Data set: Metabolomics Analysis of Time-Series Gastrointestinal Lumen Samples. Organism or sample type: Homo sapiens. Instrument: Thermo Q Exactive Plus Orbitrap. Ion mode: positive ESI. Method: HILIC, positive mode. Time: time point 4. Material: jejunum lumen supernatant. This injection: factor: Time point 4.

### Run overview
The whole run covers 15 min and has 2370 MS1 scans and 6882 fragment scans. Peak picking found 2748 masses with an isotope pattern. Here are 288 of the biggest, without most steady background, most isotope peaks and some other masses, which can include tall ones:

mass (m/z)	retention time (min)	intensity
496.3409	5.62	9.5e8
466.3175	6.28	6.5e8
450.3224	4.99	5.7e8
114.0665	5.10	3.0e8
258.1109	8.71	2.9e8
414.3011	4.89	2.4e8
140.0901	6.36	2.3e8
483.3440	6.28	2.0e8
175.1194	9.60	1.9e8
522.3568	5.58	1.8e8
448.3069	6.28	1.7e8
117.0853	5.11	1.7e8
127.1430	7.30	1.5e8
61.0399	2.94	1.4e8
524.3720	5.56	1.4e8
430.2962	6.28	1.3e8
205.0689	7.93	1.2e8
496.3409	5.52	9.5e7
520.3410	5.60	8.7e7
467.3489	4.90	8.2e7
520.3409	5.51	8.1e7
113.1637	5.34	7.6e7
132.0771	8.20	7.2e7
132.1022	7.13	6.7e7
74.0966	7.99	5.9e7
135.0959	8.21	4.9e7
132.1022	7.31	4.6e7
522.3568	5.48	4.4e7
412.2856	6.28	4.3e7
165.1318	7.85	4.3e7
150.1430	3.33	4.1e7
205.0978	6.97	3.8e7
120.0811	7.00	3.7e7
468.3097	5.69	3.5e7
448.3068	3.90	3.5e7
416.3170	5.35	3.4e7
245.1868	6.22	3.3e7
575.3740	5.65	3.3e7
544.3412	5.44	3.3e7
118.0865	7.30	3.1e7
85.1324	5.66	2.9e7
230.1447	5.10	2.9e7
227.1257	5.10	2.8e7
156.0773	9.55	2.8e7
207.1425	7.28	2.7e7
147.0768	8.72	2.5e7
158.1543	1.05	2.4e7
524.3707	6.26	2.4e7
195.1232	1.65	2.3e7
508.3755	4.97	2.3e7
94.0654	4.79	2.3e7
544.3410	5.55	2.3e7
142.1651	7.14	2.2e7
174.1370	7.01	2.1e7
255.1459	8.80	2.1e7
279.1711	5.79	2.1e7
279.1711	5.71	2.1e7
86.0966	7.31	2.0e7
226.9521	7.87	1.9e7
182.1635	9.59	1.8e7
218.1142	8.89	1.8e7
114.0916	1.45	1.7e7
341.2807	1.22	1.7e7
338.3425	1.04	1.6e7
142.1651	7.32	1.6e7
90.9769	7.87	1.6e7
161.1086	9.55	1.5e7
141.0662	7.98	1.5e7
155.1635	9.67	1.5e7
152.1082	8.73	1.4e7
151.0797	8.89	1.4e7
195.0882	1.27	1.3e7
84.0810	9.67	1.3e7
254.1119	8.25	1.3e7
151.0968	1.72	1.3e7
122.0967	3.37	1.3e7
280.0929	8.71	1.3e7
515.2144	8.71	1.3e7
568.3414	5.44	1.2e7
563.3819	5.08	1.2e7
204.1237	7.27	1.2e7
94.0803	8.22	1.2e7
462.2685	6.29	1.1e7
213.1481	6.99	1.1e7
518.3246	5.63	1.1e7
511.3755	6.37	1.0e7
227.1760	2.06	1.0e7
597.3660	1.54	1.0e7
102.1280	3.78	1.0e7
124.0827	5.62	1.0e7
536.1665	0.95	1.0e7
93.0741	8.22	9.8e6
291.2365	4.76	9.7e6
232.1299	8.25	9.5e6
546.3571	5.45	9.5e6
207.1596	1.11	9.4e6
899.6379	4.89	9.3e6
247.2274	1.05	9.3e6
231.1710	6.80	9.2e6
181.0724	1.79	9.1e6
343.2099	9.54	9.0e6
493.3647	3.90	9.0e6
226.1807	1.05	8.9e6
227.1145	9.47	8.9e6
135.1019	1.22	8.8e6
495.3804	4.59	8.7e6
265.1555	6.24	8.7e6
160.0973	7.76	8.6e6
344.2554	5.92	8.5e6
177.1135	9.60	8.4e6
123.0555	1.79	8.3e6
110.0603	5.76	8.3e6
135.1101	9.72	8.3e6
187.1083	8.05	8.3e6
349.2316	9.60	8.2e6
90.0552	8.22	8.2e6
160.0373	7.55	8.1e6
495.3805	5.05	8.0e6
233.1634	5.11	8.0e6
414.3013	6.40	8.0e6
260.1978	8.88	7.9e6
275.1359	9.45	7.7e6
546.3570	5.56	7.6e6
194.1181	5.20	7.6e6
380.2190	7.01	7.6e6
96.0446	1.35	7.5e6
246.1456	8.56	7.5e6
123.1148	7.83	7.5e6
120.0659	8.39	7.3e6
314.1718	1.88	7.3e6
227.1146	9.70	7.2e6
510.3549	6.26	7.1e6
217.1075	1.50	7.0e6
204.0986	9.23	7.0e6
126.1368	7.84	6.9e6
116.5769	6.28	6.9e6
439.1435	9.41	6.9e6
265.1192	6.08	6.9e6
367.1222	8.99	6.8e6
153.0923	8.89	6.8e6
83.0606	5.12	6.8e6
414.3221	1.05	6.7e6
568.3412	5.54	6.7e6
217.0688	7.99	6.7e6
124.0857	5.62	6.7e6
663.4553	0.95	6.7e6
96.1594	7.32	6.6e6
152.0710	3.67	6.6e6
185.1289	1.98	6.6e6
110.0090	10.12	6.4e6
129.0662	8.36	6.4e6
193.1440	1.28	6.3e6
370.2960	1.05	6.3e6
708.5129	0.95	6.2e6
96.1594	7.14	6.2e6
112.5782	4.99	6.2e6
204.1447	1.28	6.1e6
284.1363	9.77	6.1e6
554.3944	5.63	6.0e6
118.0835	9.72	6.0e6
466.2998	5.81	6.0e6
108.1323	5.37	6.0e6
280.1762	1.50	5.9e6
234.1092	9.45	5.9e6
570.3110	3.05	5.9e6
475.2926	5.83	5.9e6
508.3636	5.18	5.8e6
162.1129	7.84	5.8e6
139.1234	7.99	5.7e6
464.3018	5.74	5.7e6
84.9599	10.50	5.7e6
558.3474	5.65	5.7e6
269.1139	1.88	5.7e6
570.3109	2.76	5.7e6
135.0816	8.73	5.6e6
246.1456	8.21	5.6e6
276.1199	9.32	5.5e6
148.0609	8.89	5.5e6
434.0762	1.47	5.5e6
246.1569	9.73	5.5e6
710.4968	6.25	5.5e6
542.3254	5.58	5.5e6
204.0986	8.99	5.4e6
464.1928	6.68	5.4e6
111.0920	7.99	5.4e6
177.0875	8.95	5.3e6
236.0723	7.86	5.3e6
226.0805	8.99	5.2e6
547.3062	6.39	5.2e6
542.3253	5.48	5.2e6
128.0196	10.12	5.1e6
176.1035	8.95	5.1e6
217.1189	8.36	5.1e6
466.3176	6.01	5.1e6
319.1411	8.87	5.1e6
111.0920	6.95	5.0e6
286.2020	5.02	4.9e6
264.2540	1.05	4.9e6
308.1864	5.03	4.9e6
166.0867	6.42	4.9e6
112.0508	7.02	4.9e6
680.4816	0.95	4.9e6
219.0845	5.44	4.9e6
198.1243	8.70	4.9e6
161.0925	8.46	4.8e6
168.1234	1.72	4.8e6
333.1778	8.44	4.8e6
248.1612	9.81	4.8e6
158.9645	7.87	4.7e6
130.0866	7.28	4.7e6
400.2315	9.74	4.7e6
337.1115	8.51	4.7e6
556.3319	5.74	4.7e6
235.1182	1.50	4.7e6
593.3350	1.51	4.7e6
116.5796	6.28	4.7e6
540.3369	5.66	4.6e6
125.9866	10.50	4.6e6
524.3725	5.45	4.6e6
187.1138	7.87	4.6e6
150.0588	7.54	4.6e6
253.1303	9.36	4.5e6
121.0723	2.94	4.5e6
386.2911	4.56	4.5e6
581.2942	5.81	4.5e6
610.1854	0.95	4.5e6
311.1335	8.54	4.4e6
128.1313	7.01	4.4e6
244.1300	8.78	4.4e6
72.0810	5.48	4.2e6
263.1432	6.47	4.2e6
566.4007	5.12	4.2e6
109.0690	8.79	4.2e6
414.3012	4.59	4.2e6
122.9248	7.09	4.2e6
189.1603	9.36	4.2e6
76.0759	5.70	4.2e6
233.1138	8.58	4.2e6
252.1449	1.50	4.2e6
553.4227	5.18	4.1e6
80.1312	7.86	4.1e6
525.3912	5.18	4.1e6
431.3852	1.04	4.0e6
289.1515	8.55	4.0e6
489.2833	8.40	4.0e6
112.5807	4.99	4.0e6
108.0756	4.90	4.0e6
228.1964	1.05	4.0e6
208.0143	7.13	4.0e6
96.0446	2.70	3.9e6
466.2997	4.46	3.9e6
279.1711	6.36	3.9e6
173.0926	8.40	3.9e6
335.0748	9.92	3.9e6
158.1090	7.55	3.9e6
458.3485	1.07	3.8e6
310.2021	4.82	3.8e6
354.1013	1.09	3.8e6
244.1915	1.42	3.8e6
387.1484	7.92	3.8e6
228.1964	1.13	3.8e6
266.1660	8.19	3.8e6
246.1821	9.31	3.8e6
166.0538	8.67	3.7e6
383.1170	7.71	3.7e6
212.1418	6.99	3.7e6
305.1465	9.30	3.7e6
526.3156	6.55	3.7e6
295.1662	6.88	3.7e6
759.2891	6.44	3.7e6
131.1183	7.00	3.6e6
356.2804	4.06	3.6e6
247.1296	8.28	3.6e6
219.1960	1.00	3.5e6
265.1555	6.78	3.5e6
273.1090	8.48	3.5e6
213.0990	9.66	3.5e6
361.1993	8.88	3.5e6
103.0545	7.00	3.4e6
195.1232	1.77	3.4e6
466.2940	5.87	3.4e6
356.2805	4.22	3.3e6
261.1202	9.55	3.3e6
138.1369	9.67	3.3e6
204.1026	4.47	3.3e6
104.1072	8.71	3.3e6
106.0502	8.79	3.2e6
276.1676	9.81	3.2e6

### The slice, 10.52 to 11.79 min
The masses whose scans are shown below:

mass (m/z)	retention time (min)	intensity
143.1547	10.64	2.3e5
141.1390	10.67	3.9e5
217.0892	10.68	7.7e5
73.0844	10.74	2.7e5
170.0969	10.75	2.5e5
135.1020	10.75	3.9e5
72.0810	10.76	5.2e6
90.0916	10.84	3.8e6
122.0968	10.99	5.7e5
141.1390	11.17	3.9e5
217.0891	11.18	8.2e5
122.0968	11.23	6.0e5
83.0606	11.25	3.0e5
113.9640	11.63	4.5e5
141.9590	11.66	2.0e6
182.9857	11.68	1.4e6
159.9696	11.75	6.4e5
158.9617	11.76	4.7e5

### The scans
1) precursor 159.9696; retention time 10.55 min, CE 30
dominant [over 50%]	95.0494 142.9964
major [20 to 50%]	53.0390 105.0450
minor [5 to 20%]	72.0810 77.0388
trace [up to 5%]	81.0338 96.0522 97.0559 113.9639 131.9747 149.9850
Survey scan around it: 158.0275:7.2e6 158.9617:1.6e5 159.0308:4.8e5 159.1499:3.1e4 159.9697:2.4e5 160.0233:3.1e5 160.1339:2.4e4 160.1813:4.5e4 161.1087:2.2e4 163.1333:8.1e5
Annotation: Unassigned. The spectrum may be mixed.

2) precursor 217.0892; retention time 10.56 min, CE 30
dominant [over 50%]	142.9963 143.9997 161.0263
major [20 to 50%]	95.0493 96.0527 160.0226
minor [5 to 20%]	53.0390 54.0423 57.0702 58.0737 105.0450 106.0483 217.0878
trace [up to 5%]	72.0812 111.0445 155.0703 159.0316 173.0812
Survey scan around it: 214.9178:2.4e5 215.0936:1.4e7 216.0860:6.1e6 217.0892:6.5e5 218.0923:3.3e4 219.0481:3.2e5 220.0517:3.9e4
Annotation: Probably not a sample metabolite as such: magnesium adduct ion, MgC4H16N3O4Na+.

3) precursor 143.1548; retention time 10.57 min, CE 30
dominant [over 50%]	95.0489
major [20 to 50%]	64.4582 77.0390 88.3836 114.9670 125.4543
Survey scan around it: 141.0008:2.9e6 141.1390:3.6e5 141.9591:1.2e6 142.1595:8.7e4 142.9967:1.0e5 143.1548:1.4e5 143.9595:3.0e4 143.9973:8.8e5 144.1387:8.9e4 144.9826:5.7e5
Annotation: The ion is C8H19N2+. A better scan would help confirm this. Some main peaks are unassigned, so the spectrum may be mixed.

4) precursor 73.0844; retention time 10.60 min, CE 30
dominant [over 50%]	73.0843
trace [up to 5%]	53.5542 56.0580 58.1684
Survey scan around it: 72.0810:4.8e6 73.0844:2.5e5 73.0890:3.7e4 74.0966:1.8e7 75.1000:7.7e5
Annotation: The ion is C4H10N+. What was isolated is the M+1 isotope of that ion.

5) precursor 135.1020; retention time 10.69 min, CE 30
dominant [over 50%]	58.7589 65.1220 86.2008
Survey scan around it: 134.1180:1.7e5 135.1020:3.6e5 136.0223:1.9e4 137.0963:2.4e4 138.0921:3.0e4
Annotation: The ion is C6H15O3+. A better scan would help confirm this. Some main peaks are unassigned, so the spectrum may be mixed.

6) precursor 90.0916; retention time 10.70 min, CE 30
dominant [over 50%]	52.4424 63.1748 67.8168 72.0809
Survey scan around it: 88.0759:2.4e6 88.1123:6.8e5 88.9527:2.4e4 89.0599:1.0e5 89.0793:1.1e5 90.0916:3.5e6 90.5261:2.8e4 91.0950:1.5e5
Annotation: The ion is C4H12NO+. A better scan would help confirm this. Some main peaks are unassigned, so the spectrum may be mixed.

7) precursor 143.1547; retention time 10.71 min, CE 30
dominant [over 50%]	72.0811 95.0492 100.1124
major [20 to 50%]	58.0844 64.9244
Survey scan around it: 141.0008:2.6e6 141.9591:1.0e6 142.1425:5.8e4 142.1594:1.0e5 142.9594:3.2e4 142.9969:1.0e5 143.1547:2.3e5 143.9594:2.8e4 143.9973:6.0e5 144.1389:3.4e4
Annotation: The ion is C8H19N2+. Some main peaks are unassigned, so the spectrum may be mixed.

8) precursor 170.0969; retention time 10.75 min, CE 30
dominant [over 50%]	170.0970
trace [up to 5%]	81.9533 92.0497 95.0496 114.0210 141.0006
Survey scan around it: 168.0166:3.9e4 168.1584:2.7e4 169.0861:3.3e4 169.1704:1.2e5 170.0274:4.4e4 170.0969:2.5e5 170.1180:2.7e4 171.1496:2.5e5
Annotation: Best ion formula, uncertain: C12H12N+.

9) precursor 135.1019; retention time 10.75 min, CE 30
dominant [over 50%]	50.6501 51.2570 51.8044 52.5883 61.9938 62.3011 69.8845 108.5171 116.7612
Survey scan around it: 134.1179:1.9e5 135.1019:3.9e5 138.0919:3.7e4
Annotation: Best ion formula, uncertain: C6H15O3+. A better scan would help confirm this. Some main peaks are unassigned, so the spectrum may be mixed.

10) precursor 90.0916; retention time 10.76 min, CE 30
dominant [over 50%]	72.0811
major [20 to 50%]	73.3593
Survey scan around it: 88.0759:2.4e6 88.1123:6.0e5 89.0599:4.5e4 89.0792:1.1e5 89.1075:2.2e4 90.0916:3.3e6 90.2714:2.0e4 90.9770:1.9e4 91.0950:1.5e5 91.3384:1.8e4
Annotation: Ion C4H12NO+, likely [M+H]+ of C4H11NO; structure open. A better scan would help confirm this.
Structure candidates for C4H11NO [M+H]+, most likely first:
  Dimethylethanolamine, CN(C)CCO, p=19%
  2-(ethylamino)ethanol, CCNCCO, p=3%
  something else, p=78%
Peaks:
  m/z 72.0811 C4H10N+ (H2O lost)

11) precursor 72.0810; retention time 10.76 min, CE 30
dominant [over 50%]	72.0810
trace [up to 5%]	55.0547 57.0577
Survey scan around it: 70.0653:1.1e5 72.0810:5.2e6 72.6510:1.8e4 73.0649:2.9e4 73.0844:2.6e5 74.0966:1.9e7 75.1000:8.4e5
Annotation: Ion C4H10N+, likely [M+H]+ of C4H9N; structure open.
Structure candidates, most likely first:
  Pyrrolidine, C1CCNC1 as [M+H]+, p=25%
  1-amino-2-methylpropan-2-ol, CC(C)(O)CN as [M+H-H2O]+, p=5%
  something else, p=70%
Peaks:
  m/z 55.0547 C4H7+ (NH3 lost)
  m/z 72.0810 precursor

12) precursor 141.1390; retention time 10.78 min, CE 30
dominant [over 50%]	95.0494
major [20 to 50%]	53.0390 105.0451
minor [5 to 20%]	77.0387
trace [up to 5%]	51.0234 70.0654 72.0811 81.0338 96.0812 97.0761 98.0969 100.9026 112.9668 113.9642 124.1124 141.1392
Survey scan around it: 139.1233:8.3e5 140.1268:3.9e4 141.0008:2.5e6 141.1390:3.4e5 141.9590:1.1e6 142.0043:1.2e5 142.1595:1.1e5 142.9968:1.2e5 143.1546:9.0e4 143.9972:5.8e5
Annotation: Ion C8H17N2+, likely [M+H]+ of C8H16N2; structure open. Some main peaks are unassigned, so the spectrum may be mixed. The spectrum may be mixed.

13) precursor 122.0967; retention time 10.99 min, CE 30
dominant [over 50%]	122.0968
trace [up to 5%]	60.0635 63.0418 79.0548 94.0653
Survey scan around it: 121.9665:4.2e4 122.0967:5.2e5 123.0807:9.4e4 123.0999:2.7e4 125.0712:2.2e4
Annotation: Ion C8H12N+, likely [M+H]+ of C8H11N; structure open.
Structure candidates for C8H11N [M+H]+, most likely first:
  2-Ethylaniline, CCc1ccccc1N, p=48%
  N-ethylaniline, CCNc1ccccc1, p=5%
  something else, p=47%
Peaks:
  m/z 79.0548 C6H7+ (C2H5N lost)
  m/z 94.0653 C6H8N+ (C2H4 lost)
  m/z 122.0968 precursor

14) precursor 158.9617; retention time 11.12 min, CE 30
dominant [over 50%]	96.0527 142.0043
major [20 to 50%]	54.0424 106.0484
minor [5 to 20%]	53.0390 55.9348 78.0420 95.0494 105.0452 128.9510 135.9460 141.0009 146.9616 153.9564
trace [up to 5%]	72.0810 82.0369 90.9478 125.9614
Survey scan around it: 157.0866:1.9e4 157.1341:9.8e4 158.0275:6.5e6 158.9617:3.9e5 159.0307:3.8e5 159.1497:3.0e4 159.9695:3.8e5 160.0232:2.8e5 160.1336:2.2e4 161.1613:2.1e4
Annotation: Unknown. The spectrum may be mixed.

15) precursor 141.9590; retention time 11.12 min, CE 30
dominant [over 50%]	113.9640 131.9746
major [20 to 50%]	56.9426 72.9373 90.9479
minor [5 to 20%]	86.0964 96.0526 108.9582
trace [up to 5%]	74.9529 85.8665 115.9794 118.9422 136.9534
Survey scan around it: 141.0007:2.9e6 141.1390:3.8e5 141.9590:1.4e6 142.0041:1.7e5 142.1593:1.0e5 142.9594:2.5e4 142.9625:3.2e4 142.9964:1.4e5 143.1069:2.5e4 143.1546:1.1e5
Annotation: Reads as inorganic or metal-containing ion.

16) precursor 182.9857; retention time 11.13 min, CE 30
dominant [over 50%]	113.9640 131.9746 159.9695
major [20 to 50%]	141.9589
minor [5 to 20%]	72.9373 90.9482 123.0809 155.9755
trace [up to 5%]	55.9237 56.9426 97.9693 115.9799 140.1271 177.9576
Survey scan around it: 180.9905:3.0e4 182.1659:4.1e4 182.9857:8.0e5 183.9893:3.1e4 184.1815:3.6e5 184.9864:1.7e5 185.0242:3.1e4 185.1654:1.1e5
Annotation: Reads as inorganic or metal-containing ion.

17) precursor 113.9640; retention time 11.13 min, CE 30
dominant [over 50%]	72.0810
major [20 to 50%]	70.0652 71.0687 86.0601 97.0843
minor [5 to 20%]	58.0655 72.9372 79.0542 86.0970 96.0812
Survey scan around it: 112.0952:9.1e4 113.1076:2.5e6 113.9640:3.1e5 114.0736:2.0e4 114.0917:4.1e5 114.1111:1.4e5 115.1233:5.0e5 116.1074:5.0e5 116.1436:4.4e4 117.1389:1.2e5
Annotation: No annotation. The spectrum may be mixed.

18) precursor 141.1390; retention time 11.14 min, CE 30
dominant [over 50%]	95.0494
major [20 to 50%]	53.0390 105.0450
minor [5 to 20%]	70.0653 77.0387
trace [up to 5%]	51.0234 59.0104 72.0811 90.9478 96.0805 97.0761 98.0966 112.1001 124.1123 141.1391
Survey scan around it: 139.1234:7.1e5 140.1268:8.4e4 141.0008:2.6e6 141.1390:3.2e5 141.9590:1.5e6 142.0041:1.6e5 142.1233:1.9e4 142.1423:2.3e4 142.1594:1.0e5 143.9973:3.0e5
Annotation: Ion C8H17N2+, likely [M+H]+ of C8H16N2; structure open. Some main peaks are unassigned, so the spectrum may be mixed. The spectrum may be mixed.

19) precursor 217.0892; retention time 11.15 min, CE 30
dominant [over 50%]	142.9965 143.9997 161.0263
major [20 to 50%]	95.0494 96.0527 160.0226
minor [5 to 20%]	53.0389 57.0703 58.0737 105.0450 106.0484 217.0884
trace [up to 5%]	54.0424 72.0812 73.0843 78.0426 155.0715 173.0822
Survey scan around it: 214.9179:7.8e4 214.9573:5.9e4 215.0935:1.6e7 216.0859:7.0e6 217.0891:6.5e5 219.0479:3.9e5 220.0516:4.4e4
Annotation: Probably not a sample metabolite as such: magnesium adduct ion, MgC4H16N3O4Na+.

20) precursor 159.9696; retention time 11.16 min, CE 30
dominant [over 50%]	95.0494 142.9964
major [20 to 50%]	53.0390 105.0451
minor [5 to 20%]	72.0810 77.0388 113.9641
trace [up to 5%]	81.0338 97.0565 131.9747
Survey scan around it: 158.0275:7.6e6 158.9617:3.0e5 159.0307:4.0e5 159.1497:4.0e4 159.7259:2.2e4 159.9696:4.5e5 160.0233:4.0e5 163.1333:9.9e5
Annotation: Unknown.

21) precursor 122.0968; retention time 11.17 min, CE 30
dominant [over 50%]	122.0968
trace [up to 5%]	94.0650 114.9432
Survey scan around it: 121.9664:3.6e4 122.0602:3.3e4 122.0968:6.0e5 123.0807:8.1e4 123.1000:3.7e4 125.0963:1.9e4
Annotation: The ion is C8H12N+. A better scan would help confirm this.
Peaks:
  m/z 94.0650 C6H8N+ (C2H4 lost)
  m/z 122.0968 precursor

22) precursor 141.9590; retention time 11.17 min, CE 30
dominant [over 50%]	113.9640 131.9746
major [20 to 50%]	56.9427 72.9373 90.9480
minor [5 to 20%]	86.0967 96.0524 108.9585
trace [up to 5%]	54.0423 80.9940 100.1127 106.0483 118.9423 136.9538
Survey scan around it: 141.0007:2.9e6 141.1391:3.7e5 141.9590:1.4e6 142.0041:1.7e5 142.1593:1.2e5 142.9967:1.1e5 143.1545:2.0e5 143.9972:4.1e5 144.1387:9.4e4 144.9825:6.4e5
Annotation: Reads as inorganic or metal-containing ion.

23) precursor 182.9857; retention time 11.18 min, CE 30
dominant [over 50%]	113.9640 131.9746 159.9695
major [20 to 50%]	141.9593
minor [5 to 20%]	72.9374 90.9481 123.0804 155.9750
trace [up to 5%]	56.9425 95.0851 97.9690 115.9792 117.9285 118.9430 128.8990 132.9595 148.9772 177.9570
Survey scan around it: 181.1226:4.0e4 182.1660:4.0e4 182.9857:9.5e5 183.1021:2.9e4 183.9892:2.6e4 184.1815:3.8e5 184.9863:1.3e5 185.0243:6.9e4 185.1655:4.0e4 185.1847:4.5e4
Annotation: Reads as inorganic or metal-containing ion.

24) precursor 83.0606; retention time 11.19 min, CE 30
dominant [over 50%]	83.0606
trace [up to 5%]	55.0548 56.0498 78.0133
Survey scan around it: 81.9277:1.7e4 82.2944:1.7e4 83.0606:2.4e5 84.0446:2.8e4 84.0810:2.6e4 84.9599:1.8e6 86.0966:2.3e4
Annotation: The ion is C4H7N2+. A better scan would help confirm this.

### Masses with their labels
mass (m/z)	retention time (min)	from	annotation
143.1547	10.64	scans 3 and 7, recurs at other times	probably C8H19N2+ (the spectrum may be mixed) (perhaps background, or a peak's tail)
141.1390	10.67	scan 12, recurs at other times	probably C8H16N2 [M+H]+ (the spectrum may be mixed) (perhaps background, or a peak's tail)
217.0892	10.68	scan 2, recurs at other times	probably a magnesium adduct ion (perhaps background, or a peak's tail)
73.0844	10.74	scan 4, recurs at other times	perhaps an isotope peak of C4H10N+ (perhaps background, or a peak's tail)
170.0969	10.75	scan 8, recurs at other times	tentatively C12H12N+ (perhaps background, or a peak's tail)
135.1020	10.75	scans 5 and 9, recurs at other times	probably C6H15O3+ (the spectrum may be mixed) (perhaps background, or a peak's tail)
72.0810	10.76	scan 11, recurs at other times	probably C4H9N [M+H]+ (perhaps background, or a peak's tail)
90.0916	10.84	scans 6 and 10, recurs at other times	probably C4H11NO [M+H]+ (perhaps background, or a peak's tail)
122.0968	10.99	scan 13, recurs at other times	probably C8H11N [M+H]+ (perhaps background, or a peak's tail)
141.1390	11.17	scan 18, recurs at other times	probably C8H16N2 [M+H]+ (the spectrum may be mixed) (perhaps background, or a peak's tail)
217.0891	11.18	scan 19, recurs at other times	probably a magnesium adduct ion (perhaps background, or a peak's tail)
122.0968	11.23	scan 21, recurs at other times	probably C8H12N+ (perhaps background, or a peak's tail)
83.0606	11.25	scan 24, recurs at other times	probably C4H7N2+ (perhaps background, or a peak's tail)
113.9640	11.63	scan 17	unlabelled
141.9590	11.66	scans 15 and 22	probably an inorganic or metal-containing ion
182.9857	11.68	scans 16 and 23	probably an inorganic or metal-containing ion
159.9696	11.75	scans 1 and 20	unlabelled
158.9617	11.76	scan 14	unlabelled